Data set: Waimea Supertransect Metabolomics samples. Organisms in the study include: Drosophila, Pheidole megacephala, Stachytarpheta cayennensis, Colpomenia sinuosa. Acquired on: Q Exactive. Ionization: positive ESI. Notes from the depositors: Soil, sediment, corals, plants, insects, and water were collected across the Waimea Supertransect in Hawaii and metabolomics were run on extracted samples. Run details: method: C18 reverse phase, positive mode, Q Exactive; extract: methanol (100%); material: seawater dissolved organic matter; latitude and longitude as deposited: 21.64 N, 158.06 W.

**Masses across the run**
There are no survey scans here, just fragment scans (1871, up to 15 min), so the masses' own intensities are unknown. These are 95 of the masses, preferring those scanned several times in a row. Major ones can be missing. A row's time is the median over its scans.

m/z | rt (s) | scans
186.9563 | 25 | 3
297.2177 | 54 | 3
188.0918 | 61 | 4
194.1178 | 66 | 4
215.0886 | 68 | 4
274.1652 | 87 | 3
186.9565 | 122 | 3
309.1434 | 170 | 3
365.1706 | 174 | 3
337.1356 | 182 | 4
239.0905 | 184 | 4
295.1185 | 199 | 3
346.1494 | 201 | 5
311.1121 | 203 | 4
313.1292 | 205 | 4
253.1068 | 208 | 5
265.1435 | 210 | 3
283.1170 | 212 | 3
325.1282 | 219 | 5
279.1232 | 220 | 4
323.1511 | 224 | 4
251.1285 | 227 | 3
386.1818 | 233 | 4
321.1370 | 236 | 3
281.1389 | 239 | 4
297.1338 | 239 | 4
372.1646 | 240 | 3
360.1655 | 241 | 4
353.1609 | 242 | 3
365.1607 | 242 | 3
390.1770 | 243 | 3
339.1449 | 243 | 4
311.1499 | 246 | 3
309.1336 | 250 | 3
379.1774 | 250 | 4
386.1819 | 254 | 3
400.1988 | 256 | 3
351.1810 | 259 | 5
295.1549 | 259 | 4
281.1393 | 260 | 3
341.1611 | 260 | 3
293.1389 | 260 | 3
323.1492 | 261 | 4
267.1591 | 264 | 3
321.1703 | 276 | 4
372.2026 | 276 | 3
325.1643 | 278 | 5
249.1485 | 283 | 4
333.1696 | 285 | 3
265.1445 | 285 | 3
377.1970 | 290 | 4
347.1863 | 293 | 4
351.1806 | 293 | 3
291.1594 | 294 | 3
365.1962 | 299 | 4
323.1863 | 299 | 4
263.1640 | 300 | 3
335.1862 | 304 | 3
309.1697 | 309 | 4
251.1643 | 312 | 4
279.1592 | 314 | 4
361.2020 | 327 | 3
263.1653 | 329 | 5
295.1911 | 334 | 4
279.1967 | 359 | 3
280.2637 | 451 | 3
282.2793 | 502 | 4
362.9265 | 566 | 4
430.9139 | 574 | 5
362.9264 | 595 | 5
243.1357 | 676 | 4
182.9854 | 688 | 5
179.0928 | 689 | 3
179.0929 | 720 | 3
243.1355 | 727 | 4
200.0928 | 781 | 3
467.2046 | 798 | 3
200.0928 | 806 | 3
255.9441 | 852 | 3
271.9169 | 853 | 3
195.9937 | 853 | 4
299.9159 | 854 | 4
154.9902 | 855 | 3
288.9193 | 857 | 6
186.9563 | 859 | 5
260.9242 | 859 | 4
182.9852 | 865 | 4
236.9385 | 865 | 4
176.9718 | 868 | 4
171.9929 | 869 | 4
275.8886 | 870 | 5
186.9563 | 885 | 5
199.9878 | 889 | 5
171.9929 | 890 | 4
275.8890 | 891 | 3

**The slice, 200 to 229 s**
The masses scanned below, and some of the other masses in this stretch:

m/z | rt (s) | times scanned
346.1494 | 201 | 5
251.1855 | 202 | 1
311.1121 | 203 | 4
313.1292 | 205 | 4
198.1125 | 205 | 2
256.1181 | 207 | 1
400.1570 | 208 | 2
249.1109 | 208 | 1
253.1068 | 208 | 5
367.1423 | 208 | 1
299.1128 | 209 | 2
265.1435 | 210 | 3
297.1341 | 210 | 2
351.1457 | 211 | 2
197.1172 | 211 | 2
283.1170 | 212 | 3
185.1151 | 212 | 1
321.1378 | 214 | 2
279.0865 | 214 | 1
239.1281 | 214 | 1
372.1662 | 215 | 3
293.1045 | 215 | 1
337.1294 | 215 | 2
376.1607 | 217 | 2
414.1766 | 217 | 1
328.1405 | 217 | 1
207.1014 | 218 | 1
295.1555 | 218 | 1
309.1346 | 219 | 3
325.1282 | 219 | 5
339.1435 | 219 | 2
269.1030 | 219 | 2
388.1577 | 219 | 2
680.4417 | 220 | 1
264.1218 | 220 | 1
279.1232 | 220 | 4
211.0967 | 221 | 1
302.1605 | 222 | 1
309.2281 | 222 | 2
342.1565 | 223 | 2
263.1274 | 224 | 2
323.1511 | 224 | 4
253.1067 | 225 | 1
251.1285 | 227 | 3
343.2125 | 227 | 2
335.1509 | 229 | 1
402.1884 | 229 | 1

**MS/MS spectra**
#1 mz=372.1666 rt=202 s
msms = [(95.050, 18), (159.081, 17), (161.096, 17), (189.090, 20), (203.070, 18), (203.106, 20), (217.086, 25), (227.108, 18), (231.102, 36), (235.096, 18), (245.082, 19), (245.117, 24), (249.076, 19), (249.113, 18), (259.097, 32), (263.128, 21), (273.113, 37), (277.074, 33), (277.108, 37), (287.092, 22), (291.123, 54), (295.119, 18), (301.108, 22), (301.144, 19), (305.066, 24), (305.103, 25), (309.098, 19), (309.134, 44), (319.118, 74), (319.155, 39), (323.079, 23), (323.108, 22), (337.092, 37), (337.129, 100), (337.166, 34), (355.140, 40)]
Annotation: Likely formula C17H22O8 ([M+NH4]+, ion C17H26NO8+).
Assigned peaks: m/z 95.050 C6H7O+; m/z 159.081 C11H11O+; m/z 161.096 C11H13O+; m/z 203.106 C13H15O2+; m/z 227.108 C15H15O2+; m/z 231.102 C14H15O3+; m/z 235.096 C13H15O4+; m/z 245.082 C14H13O4+; m/z 245.117 C15H17O3+; m/z 249.113 C14H17O4+; m/z 259.097 C15H15O4+; m/z 263.128 C15H19O4+; m/z 273.113 C16H17O4+; m/z 277.108 C15H17O5+; m/z 287.092 C16H15O5+; m/z 291.123 C16H19O5+; m/z 295.119 C15H19O6+ (C2H7NO2 lost); m/z 301.108 C17H17O5+; m/z 305.103 C16H17O6+; m/z 309.098 C15H17O7+; m/z 309.134 C16H21O6+ (CH5NO2 lost); m/z 319.118 C17H19O6+ (2 H2O + NH3 lost); m/z 337.129 C17H21O7+ (H2O + NH3 lost); m/z 355.140 C17H23O8+ (NH3 lost)

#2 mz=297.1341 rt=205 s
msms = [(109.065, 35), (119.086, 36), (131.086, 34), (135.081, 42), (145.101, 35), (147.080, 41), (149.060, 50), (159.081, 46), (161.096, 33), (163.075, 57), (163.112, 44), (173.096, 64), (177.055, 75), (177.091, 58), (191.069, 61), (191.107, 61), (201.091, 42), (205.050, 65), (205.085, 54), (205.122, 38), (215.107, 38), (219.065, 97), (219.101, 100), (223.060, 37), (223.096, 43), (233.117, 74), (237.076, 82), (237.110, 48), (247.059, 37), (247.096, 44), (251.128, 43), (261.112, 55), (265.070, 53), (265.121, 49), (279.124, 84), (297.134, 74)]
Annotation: Likely formula C15H20O6 ([M+H]+, ion C15H21O6+).
Assigned peaks: m/z 109.065 C7H9O+; m/z 119.086 C9H11+; m/z 131.086 C10H11+; m/z 135.081 C9H11O+; m/z 145.101 C11H13+; m/z 147.080 C10H11O+; m/z 149.060 C9H9O2+; m/z 159.081 C11H11O+; m/z 161.096 C11H13O+; m/z 163.075 C10H11O2+; m/z 163.112 C11H15O+; m/z 173.096 C12H13O+; m/z 177.055 C10H9O3+; m/z 177.091 C11H13O2+; m/z 191.107 C12H15O2+; m/z 201.091 C13H13O2+; m/z 205.122 C13H17O2+ (C2H4O4 lost); m/z 215.107 C14H15O2+; m/z 219.065 C12H11O4+; m/z 233.117 C14H17O3+ (CH2O2 + H2O lost); m/z 237.076 C12H13O5+ (C3H8O lost); m/z 251.128 C14H19O4+ (CH2O2 lost); m/z 261.112 C15H17O4+ (2 H2O lost); m/z 279.124 C15H19O5+ (H2O lost); m/z 297.134 C15H21O6+ (precursor)

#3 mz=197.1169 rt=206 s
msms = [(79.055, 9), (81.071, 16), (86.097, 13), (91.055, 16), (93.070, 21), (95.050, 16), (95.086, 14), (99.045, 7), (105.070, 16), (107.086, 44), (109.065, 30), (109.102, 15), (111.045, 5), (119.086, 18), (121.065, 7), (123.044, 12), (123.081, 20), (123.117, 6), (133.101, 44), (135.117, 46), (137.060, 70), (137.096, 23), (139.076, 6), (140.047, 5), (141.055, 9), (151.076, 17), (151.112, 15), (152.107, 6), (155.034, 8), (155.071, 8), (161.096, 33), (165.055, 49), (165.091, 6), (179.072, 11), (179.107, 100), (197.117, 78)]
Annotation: Mass differences fit H2O to 179.107, 2 H2O to 161.096, C2H4O2 to 137.096, CH2O2 + H2O to 133.101. Small ions: 135.117 C10H15+, 133.101 C10H13+, 123.117 C9H15+, 119.086 C9H11+, 109.102 C8H13+, 109.065 C7H9O+, 107.086 C8H11+, 105.070 C8H9+, 99.045 C5H7O2+, 95.086 C7H11+, 95.050 C6H7O+, 93.070 C7H9+, 91.055 C7H7+, 86.097 C5H12N+, 81.071 C6H9+, 79.055 C6H7+.

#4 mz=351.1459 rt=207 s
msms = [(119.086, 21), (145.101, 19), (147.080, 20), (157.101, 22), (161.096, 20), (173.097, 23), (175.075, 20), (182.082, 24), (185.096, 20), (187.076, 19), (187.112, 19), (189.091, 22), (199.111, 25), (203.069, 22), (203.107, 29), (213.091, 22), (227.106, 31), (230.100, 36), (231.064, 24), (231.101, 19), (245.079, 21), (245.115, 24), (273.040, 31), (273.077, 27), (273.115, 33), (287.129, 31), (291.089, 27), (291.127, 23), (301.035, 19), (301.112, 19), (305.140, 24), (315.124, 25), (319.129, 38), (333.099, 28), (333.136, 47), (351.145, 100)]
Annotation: Ion formula C18H23O7+; adduct and structure open. A better scan would help confirm this.

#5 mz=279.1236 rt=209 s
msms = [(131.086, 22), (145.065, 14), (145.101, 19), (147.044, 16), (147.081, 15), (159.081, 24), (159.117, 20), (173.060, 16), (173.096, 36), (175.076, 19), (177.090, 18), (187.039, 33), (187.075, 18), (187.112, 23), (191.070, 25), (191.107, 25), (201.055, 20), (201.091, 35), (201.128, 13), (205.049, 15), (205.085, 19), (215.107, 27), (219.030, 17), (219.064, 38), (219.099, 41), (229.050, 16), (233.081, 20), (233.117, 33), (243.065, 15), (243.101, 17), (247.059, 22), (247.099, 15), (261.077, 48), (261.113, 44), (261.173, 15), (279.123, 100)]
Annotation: Ion formula C15H19O5+; adduct and structure open.
Assigned peaks: m/z 131.086 C10H11+; m/z 145.065 C10H9O+; m/z 145.101 C11H13+; m/z 147.044 C9H7O2+; m/z 147.081 C10H11O+; m/z 159.081 C11H11O+; m/z 159.117 C12H15+; m/z 173.060 C11H9O2+; m/z 173.096 C12H13O+; m/z 175.076 C11H11O2+; m/z 187.112 C13H15O+ (C2H4O4 lost); m/z 191.107 C12H15O2+ (C3H4O3 lost); m/z 201.055 C12H9O3+; m/z 201.091 C13H13O2+ (C2H6O3 lost); m/z 201.128 C14H17O+ (CH2O4 lost); m/z 215.107 C14H15O2+ (CH2O2 + H2O lost); m/z 233.081 C13H13O4+ (C2H6O lost); m/z 261.113 C15H17O4+ (H2O lost); m/z 279.123 C15H19O5+ (precursor)

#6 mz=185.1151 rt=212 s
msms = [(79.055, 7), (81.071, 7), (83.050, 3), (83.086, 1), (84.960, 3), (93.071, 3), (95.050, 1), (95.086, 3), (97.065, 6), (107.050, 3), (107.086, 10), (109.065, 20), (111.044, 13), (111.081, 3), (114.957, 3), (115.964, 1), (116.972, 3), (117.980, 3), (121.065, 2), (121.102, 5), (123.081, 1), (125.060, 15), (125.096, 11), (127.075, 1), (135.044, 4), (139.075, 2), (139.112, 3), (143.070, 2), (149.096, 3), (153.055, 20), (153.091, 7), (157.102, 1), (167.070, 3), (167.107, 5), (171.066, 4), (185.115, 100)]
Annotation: Small ions: 109.065 C7H9O+.

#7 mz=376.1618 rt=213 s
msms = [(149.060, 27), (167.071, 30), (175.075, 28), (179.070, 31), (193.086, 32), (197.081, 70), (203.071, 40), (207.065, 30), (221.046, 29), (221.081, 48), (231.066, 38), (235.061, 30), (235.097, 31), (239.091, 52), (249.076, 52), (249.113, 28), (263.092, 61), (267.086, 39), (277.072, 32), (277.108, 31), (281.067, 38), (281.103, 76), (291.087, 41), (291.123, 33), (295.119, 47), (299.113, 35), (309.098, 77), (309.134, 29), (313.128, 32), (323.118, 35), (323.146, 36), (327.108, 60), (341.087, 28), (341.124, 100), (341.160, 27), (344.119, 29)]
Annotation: Likely formula C16H22O9 ([M+NH4]+, ion C16H26NO9+).
Assigned peaks: m/z 149.060 C9H9O2+; m/z 167.071 C9H11O3+; m/z 175.075 C11H11O2+; m/z 179.070 C10H11O3+; m/z 193.086 C11H13O3+; m/z 197.081 C10H13O4+; m/z 203.071 C12H11O3+; m/z 231.066 C13H11O4+; m/z 235.097 C13H15O4+; m/z 249.076 C13H13O5+; m/z 249.113 C14H17O4+; m/z 263.092 C14H15O5+; m/z 267.086 C13H15O6+; m/z 277.072 C14H13O6+; m/z 277.108 C15H17O5+; m/z 281.067 C13H13O7+; m/z 281.103 C14H17O6+; m/z 291.087 C15H15O6+; m/z 295.119 C15H19O6+; m/z 299.113 C14H19O7+ (C2H7NO2 lost); m/z 309.098 C15H17O7+; m/z 313.128 C15H21O7+ (CH5NO2 lost); m/z 327.108 C15H19O8+; m/z 341.124 C16H21O8+ (H2O + NH3 lost)

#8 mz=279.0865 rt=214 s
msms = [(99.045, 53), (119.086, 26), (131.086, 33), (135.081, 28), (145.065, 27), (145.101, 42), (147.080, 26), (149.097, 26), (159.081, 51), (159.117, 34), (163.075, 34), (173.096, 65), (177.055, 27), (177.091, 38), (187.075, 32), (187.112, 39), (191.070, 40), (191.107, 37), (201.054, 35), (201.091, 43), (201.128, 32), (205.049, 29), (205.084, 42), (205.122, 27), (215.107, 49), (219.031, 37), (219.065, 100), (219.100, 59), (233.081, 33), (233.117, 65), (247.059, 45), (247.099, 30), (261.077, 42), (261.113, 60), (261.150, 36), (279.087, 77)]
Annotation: Ion formula C14H15O6+; adduct and structure open.
Assigned peaks: m/z 99.045 C5H7O2+; m/z 119.086 C9H11+; m/z 131.086 C10H11+; m/z 135.081 C9H11O+; m/z 145.065 C10H9O+; m/z 145.101 C11H13+; m/z 147.080 C10H11O+; m/z 149.097 C10H13O+; m/z 159.081 C11H11O+; m/z 163.075 C10H11O2+; m/z 173.096 C12H13O+; m/z 177.055 C10H9O3+; m/z 177.091 C11H13O2+; m/z 187.075 C12H11O2+ (C2H4O4 lost); m/z 191.070 C11H11O3+ (C3H4O3 lost); m/z 191.107 C12H15O2+ (C2O4 lost); m/z 201.054 C12H9O3+ (C2H6O3 lost); m/z 201.091 C13H13O2+ (CH2O4 lost); m/z 205.049 C11H9O4+ (C3H6O2 lost); m/z 219.031 C11H7O5+ (C3H8O lost); m/z 219.065 C12H11O4+ (C2H4O2 lost); m/z 233.081 C13H13O4+ (CH2O2 lost); m/z 261.077 C14H13O5+ (H2O lost); m/z 279.087 C14H15O6+ (precursor)

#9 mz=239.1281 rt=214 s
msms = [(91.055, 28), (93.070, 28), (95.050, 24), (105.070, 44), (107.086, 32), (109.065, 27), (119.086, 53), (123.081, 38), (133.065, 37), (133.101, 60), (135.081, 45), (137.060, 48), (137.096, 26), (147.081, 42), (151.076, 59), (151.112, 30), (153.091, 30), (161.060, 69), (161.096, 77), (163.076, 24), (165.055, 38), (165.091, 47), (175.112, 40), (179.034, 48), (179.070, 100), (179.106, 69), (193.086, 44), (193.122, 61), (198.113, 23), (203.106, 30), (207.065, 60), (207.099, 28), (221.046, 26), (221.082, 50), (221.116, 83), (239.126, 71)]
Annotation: Mass differences fit CH2O2 to 193.122, C2H6O to 193.086, CH2O2 + H2O to 175.112, C5H8O4 to 107.086. Small ions: 133.101 C10H13+, 119.086 C9H11+, 109.065 C7H9O+, 107.086 C8H11+, 105.070 C8H9+, 95.050 C6H7O+, 93.070 C7H9+, 91.055 C7H7+.

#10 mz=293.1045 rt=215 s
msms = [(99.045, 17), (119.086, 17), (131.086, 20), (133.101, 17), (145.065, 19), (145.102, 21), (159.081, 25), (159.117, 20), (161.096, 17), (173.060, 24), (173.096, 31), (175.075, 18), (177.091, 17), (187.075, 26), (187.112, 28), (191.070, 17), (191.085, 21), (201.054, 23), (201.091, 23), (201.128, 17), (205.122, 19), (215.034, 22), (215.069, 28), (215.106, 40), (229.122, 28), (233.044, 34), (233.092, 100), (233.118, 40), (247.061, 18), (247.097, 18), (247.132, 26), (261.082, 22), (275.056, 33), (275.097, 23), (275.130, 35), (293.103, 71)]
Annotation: Small ions: 159.117 C12H15+, 145.102 C11H13+, 133.101 C10H13+, 131.086 C10H11+, 119.086 C9H11+, 99.045 C5H7O2+.

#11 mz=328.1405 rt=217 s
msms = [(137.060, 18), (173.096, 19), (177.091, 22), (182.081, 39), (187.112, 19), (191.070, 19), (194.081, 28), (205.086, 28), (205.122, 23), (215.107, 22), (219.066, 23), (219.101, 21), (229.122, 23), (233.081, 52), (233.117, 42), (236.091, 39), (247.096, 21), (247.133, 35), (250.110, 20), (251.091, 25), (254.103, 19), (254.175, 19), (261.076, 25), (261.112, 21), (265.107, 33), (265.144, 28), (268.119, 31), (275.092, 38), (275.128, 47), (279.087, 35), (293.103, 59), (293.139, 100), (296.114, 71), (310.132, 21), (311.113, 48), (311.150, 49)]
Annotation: Tentative composition C15H22NO7+.
Assigned peaks: m/z 137.060 C8H9O2+; m/z 173.096 C12H13O+; m/z 177.091 C11H13O2+; m/z 182.081 C9H12NO3+; m/z 187.112 C13H15O+; m/z 191.070 C11H11O3+; m/z 205.086 C12H13O3+; m/z 205.122 C13H17O2+; m/z 215.107 C14H15O2+; m/z 219.066 C12H11O4+; m/z 219.101 C13H15O3+; m/z 233.081 C13H13O4+; m/z 233.117 C14H17O3+ (CH5NO4 lost); m/z 236.091 C12H14NO4+ (C3H8O3 lost); m/z 251.091 C13H15O5+ (C2H7NO2 lost); m/z 254.103 C12H16NO5+ (C3H6O2 lost); m/z 261.076 C14H13O5+; m/z 265.107 C14H17O5+ (CH5NO2 lost); m/z 268.119 C13H18NO5+ (C2H4O2 lost); m/z 275.092 C15H15O5+ (2 H2O + NH3 lost); m/z 279.087 C14H15O6+; m/z 293.103 C15H17O6+ (H2O + NH3 lost); m/z 296.114 C14H18NO6+ (CH4O lost); m/z 311.113 C15H19O7+ (NH3 lost)

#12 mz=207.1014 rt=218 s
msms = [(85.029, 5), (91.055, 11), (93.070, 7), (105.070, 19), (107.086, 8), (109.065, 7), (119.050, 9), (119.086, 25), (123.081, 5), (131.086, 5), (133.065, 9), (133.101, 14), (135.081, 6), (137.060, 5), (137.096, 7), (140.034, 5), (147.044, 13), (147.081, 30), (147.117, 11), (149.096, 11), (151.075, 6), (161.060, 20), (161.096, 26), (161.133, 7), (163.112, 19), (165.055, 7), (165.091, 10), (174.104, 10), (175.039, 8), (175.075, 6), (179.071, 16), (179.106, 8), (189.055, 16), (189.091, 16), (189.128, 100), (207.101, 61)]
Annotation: Ion formula C12H15O3+; adduct and structure open.
Assigned peaks: m/z 85.029 C4H5O2+; m/z 91.055 C7H7+; m/z 93.070 C7H9+; m/z 105.070 C8H9+; m/z 107.086 C8H11+; m/z 109.065 C7H9O+ (C5H6O2 lost); m/z 119.050 C8H7O+ (C4H8O2 lost); m/z 119.086 C9H11+ (C3H4O3 lost); m/z 123.081 C8H11O+ (C4H4O2 lost); m/z 131.086 C10H11+ (C2H4O3 lost); m/z 133.065 C9H9O+ (C3H6O2 lost); m/z 133.101 C10H13+ (C2H2O3 lost); m/z 135.081 C9H11O+ (C3H4O2 lost); m/z 137.060 C8H9O2+ (C4H6O lost); m/z 137.096 C9H13O+ (C3H2O2 lost); m/z 147.044 C9H7O2+ (C3H8O lost); m/z 147.081 C10H11O+ (C2H4O2 lost); m/z 149.096 C10H13O+ (C2H2O2 lost); m/z 151.075 C9H11O2+ (C3H4O lost); m/z 161.060 C10H9O2+ (C2H6O lost); m/z 161.096 C11H13O+ (CH2O2 lost); m/z 163.112 C11H15O+ (CO2 lost); m/z 165.055 C9H9O3+ (C3H6 lost); m/z 165.091 C10H13O2+ (C2H2O lost); m/z 179.071 C10H11O3+ (C2H4 lost); m/z 189.091 C12H13O2+ (H2O lost); m/z 207.101 C12H15O3+ (precursor)

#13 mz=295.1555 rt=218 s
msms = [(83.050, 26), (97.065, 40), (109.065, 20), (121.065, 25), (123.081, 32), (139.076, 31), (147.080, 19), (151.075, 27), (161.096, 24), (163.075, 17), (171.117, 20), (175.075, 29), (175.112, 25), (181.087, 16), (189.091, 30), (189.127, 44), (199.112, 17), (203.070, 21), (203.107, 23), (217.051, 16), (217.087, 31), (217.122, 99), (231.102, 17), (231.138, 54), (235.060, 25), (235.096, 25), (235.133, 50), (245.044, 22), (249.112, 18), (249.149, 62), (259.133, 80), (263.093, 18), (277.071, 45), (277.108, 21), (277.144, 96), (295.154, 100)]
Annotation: Ion formula C16H23O5+; adduct and structure open.
Assigned peaks: m/z 83.050 C5H7O+; m/z 97.065 C6H9O+; m/z 109.065 C7H9O+; m/z 121.065 C8H9O+; m/z 123.081 C8H11O+; m/z 139.076 C8H11O2+; m/z 147.080 C10H11O+; m/z 151.075 C9H11O2+; m/z 161.096 C11H13O+; m/z 163.075 C10H11O2+; m/z 171.117 C13H15+; m/z 175.075 C11H11O2+; m/z 175.112 C12H15O+; m/z 181.087 C10H13O3+; m/z 189.091 C12H13O2+; m/z 189.127 C13H17O+; m/z 199.112 C14H15O+; m/z 203.107 C13H15O2+ (C3H8O3 lost); m/z 217.087 C13H13O3+; m/z 217.122 C14H17O2+ (C2H6O3 lost); m/z 231.102 C14H15O3+; m/z 231.138 C15H19O2+ (CH2O2 + H2O lost); m/z 235.096 C13H15O4+ (C3H8O lost); m/z 235.133 C14H19O3+ (C2H4O2 lost); m/z 249.112 C14H17O4+ (C2H6O lost); m/z 249.149 C15H21O3+ (CH2O2 lost); m/z 259.133 C16H19O3+ (2 H2O lost); m/z 277.144 C16H21O4+ (H2O lost); m/z 295.154 C16H23O5+ (precursor)

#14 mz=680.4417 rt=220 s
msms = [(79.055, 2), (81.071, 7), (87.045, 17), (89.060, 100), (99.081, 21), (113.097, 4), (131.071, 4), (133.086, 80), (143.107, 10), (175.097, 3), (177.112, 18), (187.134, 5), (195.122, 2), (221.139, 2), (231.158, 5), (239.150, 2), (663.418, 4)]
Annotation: Tentatively OCCOCCOCCOCCOCCOCCOCCCCOCCOCCOCCOCCOCCOCCOCCO or a related isomer (C30H62O15, [M+NH4]+).
Assigned peaks: m/z 81.071 C6H9+; m/z 87.045 C4H7O2+; m/z 89.060 C4H9O2+; m/z 99.081 C6H11O+; m/z 113.097 C7H13O+; m/z 131.071 C6H11O3+; m/z 133.086 C6H13O3+; m/z 143.107 C8H15O2+; m/z 177.112 C8H17O4+; m/z 187.134 C10H19O3+; m/z 663.418 C30H63O15+ (NH3 lost)

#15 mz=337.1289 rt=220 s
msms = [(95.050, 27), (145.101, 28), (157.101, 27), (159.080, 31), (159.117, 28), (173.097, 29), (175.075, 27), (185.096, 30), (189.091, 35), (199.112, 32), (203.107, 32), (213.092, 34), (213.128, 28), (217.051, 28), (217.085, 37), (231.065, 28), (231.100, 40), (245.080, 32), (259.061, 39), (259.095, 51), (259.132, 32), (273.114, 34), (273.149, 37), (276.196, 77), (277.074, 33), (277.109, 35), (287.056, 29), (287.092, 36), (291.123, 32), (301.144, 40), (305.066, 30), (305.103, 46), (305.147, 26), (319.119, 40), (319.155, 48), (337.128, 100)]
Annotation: This mass peaks at the same time as that of scan 1, and together they fit one molecule, C17H22O8, as [M+NH4]+ there and [M+H-H2O]+ here. The ion is then C17H21O7+.
Assigned peaks: m/z 95.050 C6H7O+; m/z 145.101 C11H13+; m/z 157.101 C12H13+; m/z 159.080 C11H11O+; m/z 159.117 C12H15+; m/z 173.097 C12H13O+; m/z 185.096 C13H13O+; m/z 189.091 C12H13O2+; m/z 199.112 C14H15O+; m/z 203.107 C13H15O2+; m/z 213.092 C14H13O2+; m/z 213.128 C15H17O+; m/z 217.051 C12H9O4+; m/z 231.065 C13H11O4+; m/z 259.061 C14H11O5+; m/z 273.114 C16H17O4+ (CH2O2 + H2O lost); m/z 277.109 C15H17O5+ (C2H4O2 lost); m/z 287.092 C16H15O5+; m/z 291.123 C16H19O5+ (CH2O2 lost); m/z 305.103 C16H17O6+ (CH4O lost); m/z 319.119 C17H19O6+ (H2O lost); m/z 337.128 C17H21O7+ (precursor)

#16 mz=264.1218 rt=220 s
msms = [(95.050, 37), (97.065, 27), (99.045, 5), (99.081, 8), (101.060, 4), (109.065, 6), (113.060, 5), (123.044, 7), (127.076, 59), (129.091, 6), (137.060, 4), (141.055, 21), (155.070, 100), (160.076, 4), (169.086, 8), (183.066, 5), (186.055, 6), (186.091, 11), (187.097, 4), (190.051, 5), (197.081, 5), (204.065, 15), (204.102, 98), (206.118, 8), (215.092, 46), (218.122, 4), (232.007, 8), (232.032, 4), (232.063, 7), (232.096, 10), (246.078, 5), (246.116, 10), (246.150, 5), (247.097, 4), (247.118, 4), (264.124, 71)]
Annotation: Tentative composition C14H18NO4+. A better scan would help confirm this.
Assigned peaks: m/z 95.050 C6H7O+; m/z 97.065 C6H9O+; m/z 99.045 C5H7O2+; m/z 99.081 C6H11O+; m/z 109.065 C7H9O+; m/z 113.060 C6H9O2+; m/z 123.044 C7H7O2+; m/z 127.076 C7H11O2+; m/z 129.091 C7H13O2+; m/z 141.055 C7H9O3+; m/z 155.070 C8H11O3+; m/z 160.076 C10H10NO+; m/z 169.086 C9H13O3+ (C5H5NO lost); m/z 183.066 C9H11O4+ (C5H7N lost); m/z 186.055 C11H8NO2+; m/z 190.051 C10H8NO3+ (C4H10O lost); m/z 197.081 C10H13O4+ (C4H5N lost); m/z 204.102 C12H14NO2+ (C2H4O2 lost); m/z 206.118 C12H16NO2+ (C2H2O2 lost); m/z 264.124 C14H18NO4+ (precursor)

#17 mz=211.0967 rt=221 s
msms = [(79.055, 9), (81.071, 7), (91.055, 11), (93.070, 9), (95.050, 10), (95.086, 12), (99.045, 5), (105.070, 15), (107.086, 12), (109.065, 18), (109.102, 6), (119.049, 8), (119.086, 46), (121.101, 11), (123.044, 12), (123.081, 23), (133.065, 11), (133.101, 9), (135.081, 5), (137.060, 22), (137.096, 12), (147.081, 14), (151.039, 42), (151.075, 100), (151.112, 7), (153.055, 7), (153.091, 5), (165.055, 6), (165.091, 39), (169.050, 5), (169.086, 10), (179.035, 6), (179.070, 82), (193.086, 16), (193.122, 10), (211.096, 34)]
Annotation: Ion formula C11H15O4+; adduct and structure open.
Assigned peaks: m/z 79.055 C6H7+; m/z 81.071 C6H9+; m/z 91.055 C7H7+; m/z 93.070 C7H9+; m/z 95.050 C6H7O+; m/z 95.086 C7H11+; m/z 99.045 C5H7O2+; m/z 105.070 C8H9+; m/z 107.086 C8H11+; m/z 109.065 C7H9O+; m/z 109.102 C8H13+; m/z 119.049 C8H7O+ (C3H8O3 lost); m/z 119.086 C9H11+ (C2H4O4 lost); m/z 121.101 C9H13+ (C2H2O4 lost); m/z 123.044 C7H7O2+ (C4H8O2 lost); m/z 123.081 C8H11O+ (C3H4O3 lost); m/z 133.065 C9H9O+ (C2H6O3 lost); m/z 133.101 C10H13+ (CH2O4 lost); m/z 135.081 C9H11O+ (C2H4O3 lost); m/z 137.060 C8H9O2+ (C3H6O2 lost); m/z 137.096 C9H13O+ (C2H2O3 lost); m/z 147.081 C10H11O+ (CH2O2 + H2O lost); m/z 151.039 C8H7O3+ (C3H8O lost); m/z 151.075 C9H11O2+ (C2H4O2 lost); m/z 153.055 C8H9O3+ (C3H6O lost); m/z 153.091 C9H13O2+ (C2H2O2 lost); m/z 165.055 C9H9O3+ (C2H6O lost); m/z 165.091 C10H13O2+ (CH2O2 lost); m/z 169.050 C8H9O4+ (C3H6 lost); m/z 169.086 C9H13O3+ (C2H2O lost); m/z 179.070 C10H11O3+ (CH4O lost); m/z 193.086 C11H13O3+ (H2O lost); m/z 211.096 C11H15O4+ (precursor)

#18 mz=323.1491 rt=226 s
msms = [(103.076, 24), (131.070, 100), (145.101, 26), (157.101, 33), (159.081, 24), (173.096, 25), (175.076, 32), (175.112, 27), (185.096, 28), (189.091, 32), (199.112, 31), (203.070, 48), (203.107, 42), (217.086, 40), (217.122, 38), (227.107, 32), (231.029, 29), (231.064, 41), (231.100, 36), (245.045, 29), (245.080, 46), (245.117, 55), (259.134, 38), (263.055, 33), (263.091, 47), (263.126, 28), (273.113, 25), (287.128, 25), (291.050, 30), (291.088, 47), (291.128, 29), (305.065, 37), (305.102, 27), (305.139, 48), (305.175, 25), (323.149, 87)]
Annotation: Ion formula C17H23O6+; adduct and structure open.
Assigned peaks: m/z 103.076 C5H11O2+; m/z 131.070 C6H11O3+; m/z 145.101 C11H13+; m/z 157.101 C12H13+; m/z 159.081 C11H11O+; m/z 173.096 C12H13O+; m/z 175.076 C11H11O2+; m/z 175.112 C12H15O+; m/z 185.096 C13H13O+; m/z 189.091 C12H13O2+; m/z 199.112 C14H15O+; m/z 203.070 C12H11O3+; m/z 203.107 C13H15O2+; m/z 217.086 C13H13O3+; m/z 217.122 C14H17O2+; m/z 227.107 C15H15O2+; m/z 245.117 C15H17O3+ (C2H6O3 lost); m/z 259.134 C16H19O3+ (CH2O2 + H2O lost); m/z 263.091 C14H15O5+ (C3H8O lost); m/z 273.113 C16H17O4+; m/z 287.128 C17H19O4+ (2 H2O lost); m/z 305.139 C17H21O5+ (H2O lost); m/z 323.149 C17H23O6+ (precursor)

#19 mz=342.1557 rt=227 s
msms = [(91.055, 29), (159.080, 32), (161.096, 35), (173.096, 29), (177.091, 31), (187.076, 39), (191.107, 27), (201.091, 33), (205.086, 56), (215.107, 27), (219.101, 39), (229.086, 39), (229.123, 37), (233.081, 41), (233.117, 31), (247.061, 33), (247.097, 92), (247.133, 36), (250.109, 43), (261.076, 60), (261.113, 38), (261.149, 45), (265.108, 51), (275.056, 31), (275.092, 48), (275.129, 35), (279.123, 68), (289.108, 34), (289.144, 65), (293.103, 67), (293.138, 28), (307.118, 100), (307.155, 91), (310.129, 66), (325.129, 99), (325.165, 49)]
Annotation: Ion formula C16H24NO7+; adduct and structure open.
Assigned peaks: m/z 91.055 C7H7+; m/z 159.080 C11H11O+; m/z 161.096 C11H13O+; m/z 173.096 C12H13O+; m/z 177.091 C11H13O2+; m/z 187.076 C12H11O2+; m/z 191.107 C12H15O2+; m/z 201.091 C13H13O2+; m/z 205.086 C12H13O3+; m/z 215.107 C14H15O2+; m/z 219.101 C13H15O3+; m/z 229.086 C14H13O3+; m/z 229.123 C15H17O2+; m/z 233.081 C13H13O4+; m/z 233.117 C14H17O3+; m/z 247.061 C13H11O5+; m/z 247.097 C14H15O4+; m/z 247.133 C15H19O3+ (CH5NO4 lost); m/z 250.109 C13H16NO4+ (C3H8O3 lost); m/z 261.076 C14H13O5+; m/z 261.113 C15H17O4+; m/z 265.108 C14H17O5+ (C2H7NO2 lost); m/z 275.092 C15H15O5+; m/z 279.123 C15H19O5+ (CH5NO2 lost); m/z 289.108 C16H17O5+ (2 H2O + NH3 lost); m/z 293.103 C15H17O6+; m/z 307.118 C16H19O6+ (H2O + NH3 lost); m/z 310.129 C15H20NO6+ (CH4O lost); m/z 325.129 C16H21O7+ (NH3 lost)

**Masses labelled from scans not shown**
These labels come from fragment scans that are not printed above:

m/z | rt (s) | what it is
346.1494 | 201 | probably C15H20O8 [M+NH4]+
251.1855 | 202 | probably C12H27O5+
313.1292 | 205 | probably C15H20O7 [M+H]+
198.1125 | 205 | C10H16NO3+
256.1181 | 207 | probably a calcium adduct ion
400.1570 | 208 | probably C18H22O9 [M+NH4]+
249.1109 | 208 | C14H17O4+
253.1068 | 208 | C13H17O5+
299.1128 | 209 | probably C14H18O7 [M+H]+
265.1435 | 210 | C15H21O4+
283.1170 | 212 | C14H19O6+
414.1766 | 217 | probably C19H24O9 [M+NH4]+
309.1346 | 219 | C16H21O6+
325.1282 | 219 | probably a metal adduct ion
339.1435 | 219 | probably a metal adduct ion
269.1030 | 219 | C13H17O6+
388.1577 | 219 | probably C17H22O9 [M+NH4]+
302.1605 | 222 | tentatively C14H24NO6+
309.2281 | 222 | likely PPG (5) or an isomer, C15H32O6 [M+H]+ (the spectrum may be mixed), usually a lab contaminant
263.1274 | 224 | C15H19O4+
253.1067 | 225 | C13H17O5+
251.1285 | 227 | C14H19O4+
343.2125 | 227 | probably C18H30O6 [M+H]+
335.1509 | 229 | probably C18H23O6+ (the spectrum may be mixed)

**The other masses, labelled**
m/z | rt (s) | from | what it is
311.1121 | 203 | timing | probably [M+H-H2O]+ of the molecule that gives 346.1494 (C15H20O8)
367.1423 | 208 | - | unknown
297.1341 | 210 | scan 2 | probably C15H20O6 [M+H]+
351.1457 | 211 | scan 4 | probably C18H23O7+
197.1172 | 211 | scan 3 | unknown
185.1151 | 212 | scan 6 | unknown
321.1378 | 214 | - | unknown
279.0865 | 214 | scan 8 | C14H15O6+
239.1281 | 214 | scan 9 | unknown
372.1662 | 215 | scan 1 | probably C17H22O8 [M+NH4]+
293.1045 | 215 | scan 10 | unknown
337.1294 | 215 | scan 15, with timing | probably [M+H-H2O]+ of the molecule that gives 372.1662 (C17H22O8)
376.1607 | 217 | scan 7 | probably C16H22O9 [M+NH4]+
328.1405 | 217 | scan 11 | tentatively C15H22NO7+
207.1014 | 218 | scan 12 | C12H15O3+
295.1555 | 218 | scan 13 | C16H23O5+
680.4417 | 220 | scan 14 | tentatively OCCOCCOCCOCCOCCOCCOCCCCOCCOCCOCCOCCOCCOCCOCCO or an isomer, C30H62O15 [M+NH4]+, usually a lab contaminant
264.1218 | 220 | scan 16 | tentatively C14H18NO4+
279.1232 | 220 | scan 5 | C15H19O5+
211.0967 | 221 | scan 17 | C11H15O4+
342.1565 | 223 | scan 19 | C16H24NO7+
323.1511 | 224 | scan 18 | C17H23O6+
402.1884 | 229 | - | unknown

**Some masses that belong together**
- At 201 s, 2 masses probably come from one molecule, C15H20O8: 346.1494 [M+NH4]+ and 311.1121 [M+H-H2O]+.
- At 215 s, 2 masses probably come from one molecule, C17H22O8: 372.1662 [M+NH4]+ and 337.1294 [M+H-H2O]+.